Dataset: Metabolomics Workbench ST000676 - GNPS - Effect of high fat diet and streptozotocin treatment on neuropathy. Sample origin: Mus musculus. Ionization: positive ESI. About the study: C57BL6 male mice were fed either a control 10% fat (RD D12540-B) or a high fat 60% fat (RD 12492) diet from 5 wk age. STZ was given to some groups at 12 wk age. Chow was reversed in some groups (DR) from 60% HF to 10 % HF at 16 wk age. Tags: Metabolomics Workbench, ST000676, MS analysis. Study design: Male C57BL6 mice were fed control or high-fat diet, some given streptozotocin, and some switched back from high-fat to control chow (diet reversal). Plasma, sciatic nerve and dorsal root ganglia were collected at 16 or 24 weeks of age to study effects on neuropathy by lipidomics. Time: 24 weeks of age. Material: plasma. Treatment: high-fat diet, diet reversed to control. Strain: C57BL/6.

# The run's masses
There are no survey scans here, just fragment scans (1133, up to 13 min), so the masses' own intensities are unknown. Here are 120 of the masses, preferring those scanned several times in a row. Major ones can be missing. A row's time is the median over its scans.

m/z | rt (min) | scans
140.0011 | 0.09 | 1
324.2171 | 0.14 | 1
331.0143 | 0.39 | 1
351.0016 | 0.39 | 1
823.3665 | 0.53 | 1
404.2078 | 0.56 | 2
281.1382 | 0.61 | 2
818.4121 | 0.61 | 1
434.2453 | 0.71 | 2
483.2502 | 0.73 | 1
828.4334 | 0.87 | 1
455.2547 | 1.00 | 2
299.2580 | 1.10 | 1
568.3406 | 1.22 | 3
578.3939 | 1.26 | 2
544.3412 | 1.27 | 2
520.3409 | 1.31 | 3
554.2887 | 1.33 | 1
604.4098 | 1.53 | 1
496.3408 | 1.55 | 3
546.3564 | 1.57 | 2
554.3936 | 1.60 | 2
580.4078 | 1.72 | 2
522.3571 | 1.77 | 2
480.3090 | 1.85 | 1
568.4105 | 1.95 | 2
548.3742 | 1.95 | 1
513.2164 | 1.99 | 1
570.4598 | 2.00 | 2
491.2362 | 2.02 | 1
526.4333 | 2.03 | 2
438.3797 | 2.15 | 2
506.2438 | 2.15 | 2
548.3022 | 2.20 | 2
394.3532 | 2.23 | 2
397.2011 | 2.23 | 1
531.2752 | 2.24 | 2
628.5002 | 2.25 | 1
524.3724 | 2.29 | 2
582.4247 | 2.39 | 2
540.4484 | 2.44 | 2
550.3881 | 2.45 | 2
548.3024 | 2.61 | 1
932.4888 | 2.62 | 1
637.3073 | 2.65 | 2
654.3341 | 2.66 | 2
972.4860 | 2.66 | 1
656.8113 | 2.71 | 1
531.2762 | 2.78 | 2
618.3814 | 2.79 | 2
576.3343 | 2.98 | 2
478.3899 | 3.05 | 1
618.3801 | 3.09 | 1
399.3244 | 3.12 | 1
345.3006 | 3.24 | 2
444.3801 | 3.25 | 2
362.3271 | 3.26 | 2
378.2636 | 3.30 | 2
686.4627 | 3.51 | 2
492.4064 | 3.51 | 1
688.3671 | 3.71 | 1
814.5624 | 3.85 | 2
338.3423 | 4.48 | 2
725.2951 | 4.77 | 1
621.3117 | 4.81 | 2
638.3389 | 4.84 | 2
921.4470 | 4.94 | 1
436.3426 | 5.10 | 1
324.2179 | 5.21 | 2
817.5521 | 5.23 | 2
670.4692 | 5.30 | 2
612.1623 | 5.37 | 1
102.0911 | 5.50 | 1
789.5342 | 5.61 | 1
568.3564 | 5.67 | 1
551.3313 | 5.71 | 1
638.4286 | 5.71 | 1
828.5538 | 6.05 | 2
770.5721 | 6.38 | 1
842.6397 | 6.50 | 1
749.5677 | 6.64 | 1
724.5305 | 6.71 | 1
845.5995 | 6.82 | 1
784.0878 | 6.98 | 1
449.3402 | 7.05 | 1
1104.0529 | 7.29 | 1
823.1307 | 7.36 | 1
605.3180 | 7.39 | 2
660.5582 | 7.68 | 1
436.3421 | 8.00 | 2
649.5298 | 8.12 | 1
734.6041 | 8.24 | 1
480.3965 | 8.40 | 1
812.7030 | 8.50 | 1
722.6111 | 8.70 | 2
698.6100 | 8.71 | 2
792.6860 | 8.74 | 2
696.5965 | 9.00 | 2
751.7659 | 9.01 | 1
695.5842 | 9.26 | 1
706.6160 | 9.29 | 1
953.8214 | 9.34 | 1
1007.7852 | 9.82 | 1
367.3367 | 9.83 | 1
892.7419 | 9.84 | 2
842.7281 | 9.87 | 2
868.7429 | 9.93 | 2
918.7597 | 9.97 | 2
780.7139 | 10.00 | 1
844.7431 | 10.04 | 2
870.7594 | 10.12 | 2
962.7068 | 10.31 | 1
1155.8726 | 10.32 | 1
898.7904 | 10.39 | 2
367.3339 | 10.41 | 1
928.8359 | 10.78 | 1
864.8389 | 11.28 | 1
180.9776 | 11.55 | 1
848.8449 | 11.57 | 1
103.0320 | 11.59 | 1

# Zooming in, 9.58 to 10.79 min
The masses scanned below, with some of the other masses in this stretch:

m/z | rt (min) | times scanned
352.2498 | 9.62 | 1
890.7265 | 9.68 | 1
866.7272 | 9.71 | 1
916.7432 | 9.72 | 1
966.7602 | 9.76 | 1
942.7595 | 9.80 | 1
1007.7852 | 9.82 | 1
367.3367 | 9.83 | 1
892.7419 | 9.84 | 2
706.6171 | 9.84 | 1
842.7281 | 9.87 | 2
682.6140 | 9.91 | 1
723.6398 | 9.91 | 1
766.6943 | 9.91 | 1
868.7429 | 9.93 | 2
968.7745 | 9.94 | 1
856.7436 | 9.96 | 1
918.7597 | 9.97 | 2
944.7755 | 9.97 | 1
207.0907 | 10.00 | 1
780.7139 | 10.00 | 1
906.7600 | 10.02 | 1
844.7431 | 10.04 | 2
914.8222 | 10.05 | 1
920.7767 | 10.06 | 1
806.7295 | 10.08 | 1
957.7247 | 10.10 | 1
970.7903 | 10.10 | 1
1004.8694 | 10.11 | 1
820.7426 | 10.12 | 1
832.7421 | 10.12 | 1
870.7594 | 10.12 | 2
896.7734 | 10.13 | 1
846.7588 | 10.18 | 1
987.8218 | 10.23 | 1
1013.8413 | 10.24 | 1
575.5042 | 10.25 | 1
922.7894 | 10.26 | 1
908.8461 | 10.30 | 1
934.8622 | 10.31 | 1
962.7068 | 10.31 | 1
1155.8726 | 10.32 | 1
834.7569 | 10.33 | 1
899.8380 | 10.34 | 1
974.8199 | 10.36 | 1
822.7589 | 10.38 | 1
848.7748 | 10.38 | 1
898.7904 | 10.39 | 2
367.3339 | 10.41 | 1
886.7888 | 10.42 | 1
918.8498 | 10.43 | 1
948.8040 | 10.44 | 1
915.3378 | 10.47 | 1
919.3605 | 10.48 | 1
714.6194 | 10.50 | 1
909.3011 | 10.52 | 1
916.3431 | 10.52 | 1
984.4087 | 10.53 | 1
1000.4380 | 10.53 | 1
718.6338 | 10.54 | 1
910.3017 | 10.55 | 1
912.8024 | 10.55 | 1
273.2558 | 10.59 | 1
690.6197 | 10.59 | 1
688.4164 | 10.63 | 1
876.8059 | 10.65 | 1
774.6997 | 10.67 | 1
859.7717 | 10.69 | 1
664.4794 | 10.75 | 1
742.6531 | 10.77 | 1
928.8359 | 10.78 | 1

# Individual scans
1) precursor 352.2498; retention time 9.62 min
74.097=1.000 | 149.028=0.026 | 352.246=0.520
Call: Composition C20H34NO4+; not identified further. (p = 0.95).
Annotated peaks:
- m/z 74.097 C4H12N+
- m/z 352.246 precursor

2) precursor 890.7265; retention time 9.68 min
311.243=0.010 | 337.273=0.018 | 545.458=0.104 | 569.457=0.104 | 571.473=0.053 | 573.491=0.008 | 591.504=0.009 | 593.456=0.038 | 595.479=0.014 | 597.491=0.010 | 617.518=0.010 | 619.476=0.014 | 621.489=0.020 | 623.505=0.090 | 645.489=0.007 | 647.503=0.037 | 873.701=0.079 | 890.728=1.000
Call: Composition C57H96NO6+; not identified further. (p = 0.97).
Annotated peaks:
- m/z 337.273 C21H37O3+
- m/z 569.457 C37H61O4+
- m/z 571.473 C37H63O4+
- m/z 593.456 C39H61O4+
- m/z 595.479 C35H65NO6+•
- m/z 619.476 C37H65NO6+•
- m/z 621.489 C41H65O4+
- m/z 623.505 C41H67O4+
- m/z 645.489 C43H65O4+
- m/z 647.503 C43H67O4+
- m/z 890.728 precursor

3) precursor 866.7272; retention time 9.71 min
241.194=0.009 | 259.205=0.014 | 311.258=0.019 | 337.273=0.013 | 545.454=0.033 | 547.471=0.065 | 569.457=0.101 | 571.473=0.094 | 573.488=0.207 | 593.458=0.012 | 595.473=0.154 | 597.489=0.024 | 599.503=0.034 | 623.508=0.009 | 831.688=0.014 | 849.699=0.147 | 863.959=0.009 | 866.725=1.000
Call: triacylglycerol; TG 52:7; C55H92O6; [M+NH4]+. Sum composition; the individual chains are not resolved.
Annotated peaks:
- m/z 241.194 C18H25+
- m/z 259.205 C18H27O+
- m/z 311.258 C19H35O3+
- m/z 337.273 C21H37O3+
- m/z 545.454 C35H61O4+
- m/z 547.471 C35H63O4+
- m/z 569.457 C37H61O4+
- m/z 571.473 C37H63O4+
- m/z 573.488 C37H65O4+
- m/z 593.458 C39H61O4+
- m/z 595.473 C39H63O4+
- m/z 597.489 C39H65O4+
- m/z 599.503 C39H67O4+
- m/z 831.688 C55H91O5+ (loss of H2O + NH3)
- m/z 849.699 C55H93O6+ (loss of NH3)
- m/z 866.725 precursor

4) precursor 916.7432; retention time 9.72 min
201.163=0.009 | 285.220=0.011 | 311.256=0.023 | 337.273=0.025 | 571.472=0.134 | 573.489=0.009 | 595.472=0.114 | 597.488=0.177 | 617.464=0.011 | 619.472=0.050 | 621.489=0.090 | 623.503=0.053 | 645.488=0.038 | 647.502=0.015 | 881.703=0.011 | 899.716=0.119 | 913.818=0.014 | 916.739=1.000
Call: Level 3: TG 56:10 | C59H94O6 | [M+NH4]+.
Annotated peaks:
- m/z 201.163 C15H21+
- m/z 285.220 C20H29O+
- m/z 311.256 C19H35O3+
- m/z 337.273 C21H37O3+
- m/z 571.472 C37H63O4+
- m/z 573.489 C37H65O4+
- m/z 595.472 C39H63O4+
- m/z 597.488 C39H65O4+
- m/z 619.472 C41H63O4+
- m/z 621.489 C41H65O4+
- m/z 623.503 C41H67O4+
- m/z 645.488 C43H65O4+
- m/z 647.502 C43H67O4+
- m/z 881.703 C59H93O5+ (loss of H2O + NH3)
- m/z 899.716 C59H95O6+ (loss of NH3)
- m/z 916.739 precursor

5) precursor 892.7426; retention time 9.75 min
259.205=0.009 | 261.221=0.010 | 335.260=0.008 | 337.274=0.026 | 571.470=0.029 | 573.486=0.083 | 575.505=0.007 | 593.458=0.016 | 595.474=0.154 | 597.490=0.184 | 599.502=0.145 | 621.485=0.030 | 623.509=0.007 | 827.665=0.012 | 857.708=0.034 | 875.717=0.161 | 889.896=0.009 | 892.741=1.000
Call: triacylglycerol; TG 54:8; C57H94O6; [M+NH4]+. Only the total of carbons and double bonds is known.
Annotated peaks:
- m/z 259.205 C18H27O+
- m/z 261.221 C18H29O+
- m/z 337.274 C21H37O3+
- m/z 571.470 C37H63O4+
- m/z 573.486 C37H65O4+
- m/z 593.458 C39H61O4+
- m/z 595.474 C39H63O4+
- m/z 597.490 C39H65O4+
- m/z 599.502 C39H67O4+
- m/z 621.485 C41H65O4+
- m/z 892.741 precursor

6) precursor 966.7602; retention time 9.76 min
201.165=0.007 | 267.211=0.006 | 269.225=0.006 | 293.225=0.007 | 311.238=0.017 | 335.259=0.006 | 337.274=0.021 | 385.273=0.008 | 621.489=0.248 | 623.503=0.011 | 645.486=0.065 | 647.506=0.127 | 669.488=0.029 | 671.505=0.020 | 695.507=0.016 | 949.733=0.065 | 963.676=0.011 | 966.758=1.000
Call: Composition C63H100NO6+; not identified further. (p = 0.96).
Annotated peaks:
- m/z 311.238 C22H31O+
- m/z 337.274 C21H37O3+
- m/z 623.503 C41H67O4+
- m/z 645.486 C43H65O4+
- m/z 669.488 C45H65O4+
- m/z 671.505 C45H67O4+
- m/z 966.758 precursor

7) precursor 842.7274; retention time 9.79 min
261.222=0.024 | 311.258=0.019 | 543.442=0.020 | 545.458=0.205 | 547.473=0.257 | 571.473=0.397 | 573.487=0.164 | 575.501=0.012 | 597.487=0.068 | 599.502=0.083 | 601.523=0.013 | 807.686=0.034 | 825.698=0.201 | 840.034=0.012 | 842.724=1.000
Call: Lipid: TG 50:5 (C53H92O6, [M+NH4]+). Only the total of carbons and double bonds is known.
Annotated peaks:
- m/z 261.222 C18H29O+
- m/z 311.258 C19H35O3+
- m/z 543.442 C35H59O4+
- m/z 545.458 C35H61O4+
- m/z 547.473 C35H63O4+
- m/z 571.473 C37H63O4+
- m/z 573.487 C37H65O4+
- m/z 597.487 C39H65O4+
- m/z 599.502 C39H67O4+
- m/z 807.686 C53H91O5+ (loss of H2O + NH3)
- m/z 825.698 C53H93O6+ (loss of NH3)
- m/z 842.724 precursor

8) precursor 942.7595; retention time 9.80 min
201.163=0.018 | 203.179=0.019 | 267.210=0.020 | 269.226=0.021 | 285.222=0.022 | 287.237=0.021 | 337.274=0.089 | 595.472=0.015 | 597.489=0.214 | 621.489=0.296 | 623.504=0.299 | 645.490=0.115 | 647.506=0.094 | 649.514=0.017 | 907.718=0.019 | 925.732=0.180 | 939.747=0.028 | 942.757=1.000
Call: Composition C61H100NO6+; not identified further. (p = 1.00).
Annotated peaks:
- m/z 201.163 C15H21+
- m/z 203.179 C15H23+
- m/z 267.210 C20H27+
- m/z 269.226 C20H29+
- m/z 285.222 C20H29O+
- m/z 287.237 C20H31O+
- m/z 337.274 C21H37O3+
- m/z 595.472 C39H63O4+
- m/z 645.490 C43H65O4+
- m/z 647.506 C43H67O4+
- m/z 649.514 C43H69O4+
- m/z 907.718 C61H95O5+ (loss of H2O + NH3)
- m/z 942.757 precursor

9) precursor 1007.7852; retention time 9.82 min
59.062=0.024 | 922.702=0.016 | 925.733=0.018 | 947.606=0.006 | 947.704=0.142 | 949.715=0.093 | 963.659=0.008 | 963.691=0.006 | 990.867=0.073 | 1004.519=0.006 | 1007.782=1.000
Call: Composition C65H103N2O6+; not identified further. Another ion of the same compound would help confirm this. (p = 0.93).
Annotated peaks:
- m/z 922.702 C64H92NO3+
- m/z 925.733 C60H97N2O5+ (loss of C5H6O)
- m/z 947.704 C63H95O6+ (loss of C2H8N2)
- m/z 949.715 C62H95NO6+•
- m/z 1007.782 precursor

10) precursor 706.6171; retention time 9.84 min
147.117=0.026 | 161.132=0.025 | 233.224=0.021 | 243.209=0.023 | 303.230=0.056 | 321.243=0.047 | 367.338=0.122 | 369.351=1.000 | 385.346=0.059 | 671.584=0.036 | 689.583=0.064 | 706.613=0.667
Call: [M+NH4]+ of CE 20:4;O, C47H76O3. (p = 0.95).
Annotated peaks:
- m/z 303.230 C20H31O2+
- m/z 321.243 C20H33O3+
- m/z 367.338 C27H43+
- m/z 369.351 C27H45+
- m/z 385.346 C27H45O+
- m/z 689.583 C47H77O3+ (loss of NH3)
- m/z 706.613 precursor

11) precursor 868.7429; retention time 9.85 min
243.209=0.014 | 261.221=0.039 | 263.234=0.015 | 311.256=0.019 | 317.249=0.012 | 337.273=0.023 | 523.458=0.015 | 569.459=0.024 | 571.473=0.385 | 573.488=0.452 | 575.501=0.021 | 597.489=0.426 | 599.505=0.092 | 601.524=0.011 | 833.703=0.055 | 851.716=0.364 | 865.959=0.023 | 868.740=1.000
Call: Lipid: TG 52:6 (C55H94O6, [M+NH4]+). Only the total of carbons and double bonds is known.
Annotated peaks:
- m/z 261.221 C18H29O+
- m/z 311.256 C19H35O3+
- m/z 337.273 C21H37O3+
- m/z 569.459 C37H61O4+
- m/z 571.473 C37H63O4+
- m/z 573.488 C37H65O4+
- m/z 575.501 C37H67O4+
- m/z 597.489 C39H65O4+
- m/z 599.505 C39H67O4+
- m/z 833.703 C55H93O5+ (loss of H2O + NH3)
- m/z 851.716 C55H95O6+ (loss of NH3)
- m/z 868.740 precursor

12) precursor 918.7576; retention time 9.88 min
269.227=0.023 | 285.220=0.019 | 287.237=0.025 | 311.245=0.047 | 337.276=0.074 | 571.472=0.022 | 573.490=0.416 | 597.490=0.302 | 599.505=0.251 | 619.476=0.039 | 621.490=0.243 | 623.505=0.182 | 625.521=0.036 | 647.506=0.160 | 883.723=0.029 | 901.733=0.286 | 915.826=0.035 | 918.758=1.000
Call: Composition C59H100NO6+; not identified further. (p = 1.00). Class: Glycerolipids.
Annotated peaks:
- m/z 269.227 C20H29+
- m/z 285.220 C20H29O+
- m/z 287.237 C20H31O+
- m/z 337.276 C24H35N+•
- m/z 571.472 C37H63O4+
- m/z 621.490 C41H65O4+
- m/z 623.505 C41H67O4+
- m/z 647.506 C43H67O4+
- m/z 918.758 precursor

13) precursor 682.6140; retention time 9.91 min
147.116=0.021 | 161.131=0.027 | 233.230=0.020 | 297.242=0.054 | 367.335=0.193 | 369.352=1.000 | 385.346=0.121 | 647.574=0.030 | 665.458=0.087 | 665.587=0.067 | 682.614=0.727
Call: [M+NH4]+ of CE 18:2;O, C45H76O3. (p = 0.93).
Annotated peaks:
- m/z 297.242 C18H33O3+
- m/z 367.335 C27H43+
- m/z 369.352 C27H45+
- m/z 385.346 C27H45O+
- m/z 665.587 C45H77O3+ (loss of NH3)
- m/z 682.614 precursor

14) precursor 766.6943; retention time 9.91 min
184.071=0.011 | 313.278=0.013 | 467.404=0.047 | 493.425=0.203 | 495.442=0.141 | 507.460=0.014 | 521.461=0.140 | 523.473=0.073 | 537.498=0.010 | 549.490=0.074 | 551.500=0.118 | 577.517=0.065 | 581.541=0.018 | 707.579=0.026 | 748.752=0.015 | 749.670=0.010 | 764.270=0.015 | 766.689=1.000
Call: Level 3: TG 44:1 | C47H88O6 | [M+NH4]+. Only the total of carbons and double bonds is known.
Annotated peaks:
- m/z 493.425 C31H57O4+
- m/z 495.442 C31H59O4+
- m/z 523.473 C33H63O4+
- m/z 549.490 C35H65O4+
- m/z 551.500 C35H67O4+
- m/z 577.517 C37H69O4+ (loss of C10H23NO2)
- m/z 766.689 precursor

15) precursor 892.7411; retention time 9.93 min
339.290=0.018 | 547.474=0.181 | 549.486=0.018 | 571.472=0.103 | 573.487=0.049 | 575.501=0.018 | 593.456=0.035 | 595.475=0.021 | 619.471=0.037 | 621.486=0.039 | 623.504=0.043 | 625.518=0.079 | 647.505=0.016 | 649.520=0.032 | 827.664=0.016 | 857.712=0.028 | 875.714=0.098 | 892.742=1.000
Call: Composition C57H98NO6+; not identified further. (p = 0.99).
Annotated peaks:
- m/z 339.290 C21H39O3+
- m/z 549.486 C35H65O4+
- m/z 571.472 C37H63O4+
- m/z 573.487 C37H65O4+
- m/z 575.501 C37H67O4+
- m/z 593.456 C39H61O4+
- m/z 595.475 C35H65NO6+•
- m/z 619.471 C41H63O4+
- m/z 621.486 C41H65O4+
- m/z 623.504 C41H67O4+
- m/z 625.518 C41H69O4+
- m/z 647.505 C43H67O4+
- m/z 649.520 C43H69O4+
- m/z 875.714 C57H95O6+ (loss of NH3)
- m/z 892.742 precursor

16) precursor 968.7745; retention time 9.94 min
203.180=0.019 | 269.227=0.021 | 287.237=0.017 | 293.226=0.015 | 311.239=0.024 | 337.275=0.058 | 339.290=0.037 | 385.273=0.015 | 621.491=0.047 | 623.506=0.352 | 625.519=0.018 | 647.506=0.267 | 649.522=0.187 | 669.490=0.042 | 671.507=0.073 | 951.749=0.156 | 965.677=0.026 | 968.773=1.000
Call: Composition C63H102NO6+; not identified further. (p = 1.00).
Annotated peaks:
- m/z 203.180 C15H23+
- m/z 269.227 C20H29+
- m/z 287.237 C20H31O+
- m/z 293.226 C22H29+
- m/z 339.290 C21H39O3+
- m/z 385.273 C25H37O3+
- m/z 625.519 C41H69O4+
- m/z 669.490 C45H65O4+
- m/z 671.507 C41H69NO6+•
- m/z 968.773 precursor

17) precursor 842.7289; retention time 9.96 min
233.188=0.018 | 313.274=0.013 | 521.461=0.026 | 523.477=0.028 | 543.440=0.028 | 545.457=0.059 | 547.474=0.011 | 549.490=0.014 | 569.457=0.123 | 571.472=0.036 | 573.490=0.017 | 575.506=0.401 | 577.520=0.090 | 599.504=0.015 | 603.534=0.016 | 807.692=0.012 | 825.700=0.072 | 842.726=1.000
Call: Composition C53H96NO6+; not identified further. (p = 0.99).
Annotated peaks:
- m/z 233.188 C16H25O+
- m/z 543.440 C35H59O4+
- m/z 545.457 C35H61O4+
- m/z 569.457 C37H61O4+
- m/z 571.472 C37H63O4+
- m/z 573.490 C37H65O4+
- m/z 575.506 C37H67O4+
- m/z 603.534 C39H71O4+
- m/z 825.700 C53H93O6+ (loss of NH3)
- m/z 842.726 precursor

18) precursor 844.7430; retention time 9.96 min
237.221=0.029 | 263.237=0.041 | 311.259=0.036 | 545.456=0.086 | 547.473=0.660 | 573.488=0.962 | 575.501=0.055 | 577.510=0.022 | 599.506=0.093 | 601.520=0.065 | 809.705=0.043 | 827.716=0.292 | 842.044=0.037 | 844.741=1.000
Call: triacylglycerol; TG 50:4; C53H94O6; [M+NH4]+.
Annotated peaks:
- m/z 263.237 C18H31O+
- m/z 545.456 C35H61O4+
- m/z 547.473 C35H63O4+
- m/z 573.488 C37H65O4+
- m/z 575.501 C37H67O4+
- m/z 599.506 C39H67O4+
- m/z 601.520 C39H69O4+
- m/z 809.705 C53H93O5+ (loss of H2O + NH3)
- m/z 844.741 precursor

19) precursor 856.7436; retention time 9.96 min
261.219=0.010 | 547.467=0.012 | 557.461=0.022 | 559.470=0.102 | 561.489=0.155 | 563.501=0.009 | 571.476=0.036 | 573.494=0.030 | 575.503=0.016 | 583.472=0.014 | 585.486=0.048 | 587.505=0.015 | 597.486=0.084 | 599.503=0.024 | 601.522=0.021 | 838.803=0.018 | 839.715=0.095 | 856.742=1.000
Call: Composition C54H98NO6+; not identified further. (p = 1.00).
Annotated peaks:
- m/z 261.219 C18H29O+
- m/z 547.467 C35H63O4+
- m/z 559.470 C36H63O4+
- m/z 561.489 C36H65O4+
- m/z 563.501 C36H67O4+
- m/z 575.503 C37H67O4+
- m/z 583.472 C38H63O4+
- m/z 585.486 C38H65O4+
- m/z 587.505 C38H67O4+
- m/z 597.486 C39H65O4+
- m/z 599.503 C39H67O4+
- m/z 601.522 C39H69O4+
- m/z 839.715 C54H95O6+ (loss of NH3)
- m/z 856.742 precursor

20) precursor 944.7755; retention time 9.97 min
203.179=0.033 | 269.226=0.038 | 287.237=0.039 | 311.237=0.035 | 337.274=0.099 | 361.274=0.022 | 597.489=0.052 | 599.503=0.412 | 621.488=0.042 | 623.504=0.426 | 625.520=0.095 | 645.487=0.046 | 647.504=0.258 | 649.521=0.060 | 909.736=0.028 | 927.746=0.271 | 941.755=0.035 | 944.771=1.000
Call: Lipid: TG 58:10 (C61H98O6, [M+NH4]+).
Annotated peaks:
- m/z 203.179 C15H23+
- m/z 269.226 C20H29+
- m/z 287.237 C20H31O+
- m/z 311.237 C22H31O+
- m/z 337.274 C21H37O3+
- m/z 361.274 C23H37O3+
- m/z 599.503 C39H67O4+
- m/z 621.488 C41H65O4+
- m/z 623.504 C41H67O4+
- m/z 625.520 C41H69O4+
- m/z 645.487 C43H65O4+
- m/z 647.504 C43H67O4+
- m/z 649.521 C43H69O4+
- m/z 909.736 C61H97O5+ (loss of H2O + NH3)
- m/z 927.746 C61H99O6+ (loss of NH3)
- m/z 944.771 precursor

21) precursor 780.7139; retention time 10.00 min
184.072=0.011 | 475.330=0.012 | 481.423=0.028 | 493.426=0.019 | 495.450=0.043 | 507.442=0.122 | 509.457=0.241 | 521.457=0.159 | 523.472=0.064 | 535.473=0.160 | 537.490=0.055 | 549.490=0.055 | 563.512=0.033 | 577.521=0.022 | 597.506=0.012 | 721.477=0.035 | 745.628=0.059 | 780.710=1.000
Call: Lipid: TG 45:1 (C48H90O6, [M+NH4]+). Only the total of carbons and double bonds is known.
Annotated peaks:
- m/z 481.423 C30H57O4+
- m/z 493.426 C31H57O4+
- m/z 507.442 C32H59O4+
- m/z 509.457 C32H61O4+
- m/z 521.457 C33H61O4+
- m/z 523.472 C33H63O4+
- m/z 535.473 C34H63O4+
- m/z 537.490 C34H65O4+
- m/z 577.521 C37H69O4+
- m/z 597.506 C36H69O6+ (loss of C12H25N)
- m/z 780.710 precursor

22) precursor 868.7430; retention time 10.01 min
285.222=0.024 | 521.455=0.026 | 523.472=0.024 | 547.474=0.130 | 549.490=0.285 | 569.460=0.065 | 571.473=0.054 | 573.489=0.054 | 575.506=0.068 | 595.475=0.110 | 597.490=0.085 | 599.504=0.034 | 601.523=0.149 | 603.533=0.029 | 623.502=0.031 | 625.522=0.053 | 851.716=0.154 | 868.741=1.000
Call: Composition C55H98NO6+; not identified further. (p = 0.99).
Annotated peaks:
- m/z 285.222 C20H29O+
- m/z 521.455 C33H61O4+
- m/z 523.472 C33H63O4+
- m/z 571.473 C37H63O4+
- m/z 573.489 C37H65O4+
- m/z 595.475 C39H63O4+
- m/z 597.490 C39H65O4+
- m/z 599.504 C39H67O4+
- m/z 603.533 C39H71O4+
- m/z 623.502 C41H67O4+
- m/z 625.522 C41H69O4+
- m/z 851.716 C55H95O6+ (loss of NH3)
- m/z 868.741 precursor

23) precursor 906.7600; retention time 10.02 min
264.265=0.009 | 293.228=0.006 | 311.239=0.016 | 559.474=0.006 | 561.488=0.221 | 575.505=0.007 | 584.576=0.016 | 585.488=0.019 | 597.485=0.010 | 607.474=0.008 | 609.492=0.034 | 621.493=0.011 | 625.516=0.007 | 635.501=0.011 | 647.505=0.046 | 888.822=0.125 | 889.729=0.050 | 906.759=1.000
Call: [M+NH4]+ of TG 55:8, C58H96O6 (rule-based lipid annotation).
Annotated peaks:
- m/z 561.488 C36H65O4+
- m/z 584.576 C40H74NO+
- m/z 585.488 C38H65O4+
- m/z 597.485 C39H65O4+
- m/z 609.492 C36H67NO6+•
- m/z 635.501 C42H67O4+
- m/z 647.505 C43H67O4+
- m/z 889.729 C58H97O6+ (loss of NH3)
- m/z 906.759 precursor

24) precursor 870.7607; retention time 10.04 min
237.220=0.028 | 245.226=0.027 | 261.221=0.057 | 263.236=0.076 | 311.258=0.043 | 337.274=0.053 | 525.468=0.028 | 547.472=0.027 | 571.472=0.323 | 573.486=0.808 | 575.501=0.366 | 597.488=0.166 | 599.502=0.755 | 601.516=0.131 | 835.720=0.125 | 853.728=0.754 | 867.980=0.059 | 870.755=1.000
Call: [M+NH4]+ of TG 52:5, C55H96O6 (rule-based lipid annotation). Only the total of carbons and double bonds is known.
Annotated peaks:
- m/z 261.221 C18H29O+
- m/z 263.236 C18H31O+
- m/z 311.258 C19H35O3+
- m/z 337.274 C21H37O3+
- m/z 571.472 C37H63O4+
- m/z 573.486 C37H65O4+
- m/z 575.501 C37H67O4+
- m/z 597.488 C39H65O4+
- m/z 599.502 C39H67O4+
- m/z 601.516 C39H69O4+
- m/z 835.720 C55H95O5+ (loss of H2O + NH3)
- m/z 853.728 C55H97O6+ (loss of NH3)
- m/z 870.755 precursor

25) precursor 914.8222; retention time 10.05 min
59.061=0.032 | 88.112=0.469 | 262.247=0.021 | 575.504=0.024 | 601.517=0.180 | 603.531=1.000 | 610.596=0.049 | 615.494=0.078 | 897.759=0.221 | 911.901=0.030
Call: Composition C58H108NO6+; not identified further. (p = 0.99). Class: Glycerolipids.
Annotated peaks:
- m/z 601.517 C39H69O4+
- m/z 603.531 C39H71O4+
- m/z 615.494 C39H67O5+

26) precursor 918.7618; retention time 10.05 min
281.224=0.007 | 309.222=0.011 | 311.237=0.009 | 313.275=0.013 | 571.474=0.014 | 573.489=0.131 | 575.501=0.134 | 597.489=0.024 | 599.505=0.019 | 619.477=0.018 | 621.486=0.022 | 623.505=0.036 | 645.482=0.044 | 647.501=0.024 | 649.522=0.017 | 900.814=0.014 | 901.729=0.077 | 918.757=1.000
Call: [M+NH4]+ of TG 56:9, C59H96O6 (rule-based lipid annotation).
Annotated peaks:
- m/z 281.224 C21H29+
- m/z 309.222 C22H29O+
- m/z 311.237 C22H31O+
- m/z 573.489 C37H65O4+
- m/z 575.501 C37H67O4+
- m/z 619.477 C37H65NO6+•
- m/z 621.486 C41H65O4+
- m/z 623.505 C41H67O4+
- m/z 645.482 C43H65O4+
- m/z 647.501 C43H67O4+
- m/z 649.522 C39H71NO6+•
- m/z 901.729 C59H97O6+ (loss of NH3)
- m/z 918.757 precursor

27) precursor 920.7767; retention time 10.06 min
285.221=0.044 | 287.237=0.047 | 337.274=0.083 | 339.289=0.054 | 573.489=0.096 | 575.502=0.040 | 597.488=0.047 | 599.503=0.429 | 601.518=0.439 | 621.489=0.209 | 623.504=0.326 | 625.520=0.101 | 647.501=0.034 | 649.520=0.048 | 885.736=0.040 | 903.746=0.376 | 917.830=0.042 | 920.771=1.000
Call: Composition C59H102NO6+; not identified further. (p = 1.00).
Annotated peaks:
- m/z 285.221 C20H29O+
- m/z 287.237 C20H31O+
- m/z 337.274 C21H37O3+
- m/z 339.289 C21H39O3+
- m/z 575.502 C37H67O4+
- m/z 597.488 C39H65O4+
- m/z 599.503 C39H67O4+
- m/z 601.518 C39H69O4+
- m/z 621.489 C41H65O4+
- m/z 623.504 C41H67O4+
- m/z 625.520 C41H69O4+
- m/z 647.501 C43H67O4+
- m/z 649.520 C43H69O4+
- m/z 885.736 C59H97O5+ (loss of H2O + NH3)
- m/z 903.746 C59H99O6+ (loss of NH3)
- m/z 920.771 precursor

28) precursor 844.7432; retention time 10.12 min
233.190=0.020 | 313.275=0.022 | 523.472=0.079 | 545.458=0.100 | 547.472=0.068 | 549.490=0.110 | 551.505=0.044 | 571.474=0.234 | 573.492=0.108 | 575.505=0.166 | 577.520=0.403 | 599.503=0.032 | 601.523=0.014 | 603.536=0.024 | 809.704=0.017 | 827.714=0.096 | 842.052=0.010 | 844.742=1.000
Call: Composition C53H98NO6+; not identified further. (p = 0.99). Class: Glycerolipids.
Annotated peaks:
- m/z 233.190 C16H25O+
- m/z 523.472 C33H63O4+
- m/z 545.458 C35H61O4+
- m/z 547.472 C35H63O4+
- m/z 549.490 C35H65O4+
- m/z 571.474 C37H63O4+
- m/z 575.505 C37H67O4+
- m/z 577.520 C37H69O4+
- m/z 599.503 C39H67O4+
- m/z 603.536 C39H71O4+
- m/z 809.704 C53H93O5+ (loss of H2O + NH3)
- m/z 827.714 C53H95O6+ (loss of NH3)
- m/z 844.742 precursor

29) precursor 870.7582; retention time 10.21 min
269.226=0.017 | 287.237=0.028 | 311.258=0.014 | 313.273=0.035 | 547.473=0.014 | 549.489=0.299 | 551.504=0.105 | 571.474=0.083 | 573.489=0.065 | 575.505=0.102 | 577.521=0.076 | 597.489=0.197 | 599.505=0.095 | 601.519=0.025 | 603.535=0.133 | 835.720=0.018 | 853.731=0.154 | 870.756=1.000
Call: Composition C55H100NO6+; not identified further. (p = 0.99). Class: Glycerolipids.
Annotated peaks:
- m/z 269.226 C20H29+
- m/z 287.237 C20H31O+
- m/z 311.258 C19H35O3+
- m/z 313.273 C19H37O3+
- m/z 547.473 C35H63O4+
- m/z 571.474 C37H63O4+
- m/z 573.489 C37H65O4+
- m/z 575.505 C37H67O4+
- m/z 597.489 C39H65O4+
- m/z 599.505 C39H67O4+
- m/z 601.519 C39H69O4+
- m/z 603.535 C39H71O4+
- m/z 835.720 C55H95O5+ (loss of H2O + NH3)
- m/z 853.731 C55H97O6+ (loss of NH3)
- m/z 870.756 precursor

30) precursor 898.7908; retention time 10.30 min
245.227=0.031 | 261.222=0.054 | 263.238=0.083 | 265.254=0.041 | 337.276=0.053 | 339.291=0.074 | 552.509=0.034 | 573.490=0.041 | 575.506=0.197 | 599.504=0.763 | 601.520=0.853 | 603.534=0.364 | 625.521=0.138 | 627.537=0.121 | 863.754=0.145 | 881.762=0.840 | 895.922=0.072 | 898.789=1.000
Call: Level 3: TG 54:5 | C57H100O6 | [M+NH4]+. Only the total of carbons and double bonds is known.
Annotated peaks:
- m/z 261.222 C18H29O+
- m/z 573.490 C37H65O4+
- m/z 575.506 C37H67O4+
- m/z 599.504 C39H67O4+
- m/z 601.520 C39H69O4+
- m/z 603.534 C39H71O4+
- m/z 625.521 C41H69O4+
- m/z 627.537 C41H71O4+
- m/z 881.762 C57H101O6+ (loss of NH3)
- m/z 898.789 precursor

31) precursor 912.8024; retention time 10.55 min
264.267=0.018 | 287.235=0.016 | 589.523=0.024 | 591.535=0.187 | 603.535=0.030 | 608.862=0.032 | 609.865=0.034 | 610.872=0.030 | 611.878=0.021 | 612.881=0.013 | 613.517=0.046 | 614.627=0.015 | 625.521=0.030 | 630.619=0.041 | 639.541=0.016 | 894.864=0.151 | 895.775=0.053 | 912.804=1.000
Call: Composition C58H106NO6+; not identified further. (p = 0.99).
Annotated peaks:
- m/z 264.267 C18H34N+
- m/z 287.235 C20H31O+
- m/z 591.535 C38H71O4+
- m/z 603.535 C39H71O4+
- m/z 613.517 C40H69O4+
- m/z 625.521 C41H69O4+
- m/z 630.619 C42H80NO2+
- m/z 895.775 C58H103O6+ (loss of NH3)
- m/z 912.804 precursor

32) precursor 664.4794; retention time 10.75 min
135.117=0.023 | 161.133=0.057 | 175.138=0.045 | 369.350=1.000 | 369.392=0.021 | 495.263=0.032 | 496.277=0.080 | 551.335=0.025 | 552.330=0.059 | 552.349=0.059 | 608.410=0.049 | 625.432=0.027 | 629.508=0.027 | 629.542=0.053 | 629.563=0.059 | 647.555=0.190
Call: Small ions: 161.133 C12H17+. Ranked ion formulas (unconfirmed): C38H66NO8+ 0.30.

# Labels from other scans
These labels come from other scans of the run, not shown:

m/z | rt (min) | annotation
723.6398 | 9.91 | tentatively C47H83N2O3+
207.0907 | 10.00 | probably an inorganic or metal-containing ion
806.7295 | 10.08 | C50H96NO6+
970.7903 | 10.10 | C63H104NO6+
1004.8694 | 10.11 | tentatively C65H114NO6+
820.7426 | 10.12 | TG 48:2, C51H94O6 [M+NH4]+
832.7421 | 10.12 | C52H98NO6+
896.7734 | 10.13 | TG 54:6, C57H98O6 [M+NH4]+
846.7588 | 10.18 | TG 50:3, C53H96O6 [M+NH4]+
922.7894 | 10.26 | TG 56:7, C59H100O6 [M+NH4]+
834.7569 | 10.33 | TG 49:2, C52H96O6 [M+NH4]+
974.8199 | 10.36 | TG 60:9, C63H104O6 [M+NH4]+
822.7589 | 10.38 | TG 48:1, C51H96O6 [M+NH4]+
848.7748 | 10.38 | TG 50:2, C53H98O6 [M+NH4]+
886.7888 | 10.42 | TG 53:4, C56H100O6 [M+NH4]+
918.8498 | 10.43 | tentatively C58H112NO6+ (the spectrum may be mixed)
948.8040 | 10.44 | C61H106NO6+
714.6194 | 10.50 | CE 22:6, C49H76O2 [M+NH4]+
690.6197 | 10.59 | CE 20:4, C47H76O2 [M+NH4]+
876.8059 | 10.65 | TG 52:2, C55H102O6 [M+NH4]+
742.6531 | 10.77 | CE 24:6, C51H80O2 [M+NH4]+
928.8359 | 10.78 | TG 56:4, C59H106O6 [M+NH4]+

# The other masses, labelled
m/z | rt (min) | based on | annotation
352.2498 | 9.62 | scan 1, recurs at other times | C20H34NO4+ (perhaps background, or a peak's tail)
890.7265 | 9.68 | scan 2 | C57H96NO6+
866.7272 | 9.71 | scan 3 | TG 52:7, C55H92O6 [M+NH4]+
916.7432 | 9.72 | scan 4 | TG 56:10, C59H94O6 [M+NH4]+
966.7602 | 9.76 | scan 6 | C63H100NO6+
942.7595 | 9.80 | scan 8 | C61H100NO6+
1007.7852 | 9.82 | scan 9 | probably C65H103N2O6+
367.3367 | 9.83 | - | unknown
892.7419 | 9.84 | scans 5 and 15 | TG 54:8, C57H94O6 [M+NH4]+
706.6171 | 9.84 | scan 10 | CE 20:4;O, C47H76O3 [M+NH4]+
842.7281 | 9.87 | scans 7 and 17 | TG 50:5, C53H92O6 [M+NH4]+
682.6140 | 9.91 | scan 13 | CE 18:2;O, C45H76O3 [M+NH4]+
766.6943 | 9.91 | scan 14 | TG 44:1, C47H88O6 [M+NH4]+
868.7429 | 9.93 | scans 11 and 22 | TG 52:6, C55H94O6 [M+NH4]+
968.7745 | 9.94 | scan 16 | C63H102NO6+
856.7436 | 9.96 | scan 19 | C54H98NO6+
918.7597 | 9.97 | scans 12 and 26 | TG 56:9, C59H96O6 [M+NH4]+
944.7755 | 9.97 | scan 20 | TG 58:10, C61H98O6 [M+NH4]+
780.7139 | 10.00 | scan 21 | TG 45:1, C48H90O6 [M+NH4]+
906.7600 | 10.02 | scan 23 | TG 55:8, C58H96O6 [M+NH4]+
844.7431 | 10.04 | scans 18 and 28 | TG 50:4, C53H94O6 [M+NH4]+
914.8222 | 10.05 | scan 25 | C58H108NO6+
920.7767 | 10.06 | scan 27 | C59H102NO6+
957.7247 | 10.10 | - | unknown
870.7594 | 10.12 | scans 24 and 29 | TG 52:5, C55H96O6 [M+NH4]+
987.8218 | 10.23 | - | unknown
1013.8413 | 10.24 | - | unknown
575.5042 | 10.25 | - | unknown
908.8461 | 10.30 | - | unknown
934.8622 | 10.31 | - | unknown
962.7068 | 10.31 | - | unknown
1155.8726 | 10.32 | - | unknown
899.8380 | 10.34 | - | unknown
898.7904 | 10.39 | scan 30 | TG 54:5, C57H100O6 [M+NH4]+
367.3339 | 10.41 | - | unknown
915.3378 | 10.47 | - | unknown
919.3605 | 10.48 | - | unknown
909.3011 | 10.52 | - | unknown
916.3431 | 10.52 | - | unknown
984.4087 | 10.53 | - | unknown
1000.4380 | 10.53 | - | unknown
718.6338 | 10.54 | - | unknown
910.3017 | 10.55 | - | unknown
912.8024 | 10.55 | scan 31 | C58H106NO6+
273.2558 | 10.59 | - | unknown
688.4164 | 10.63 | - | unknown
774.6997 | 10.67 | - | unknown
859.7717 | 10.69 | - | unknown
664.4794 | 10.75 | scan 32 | unknown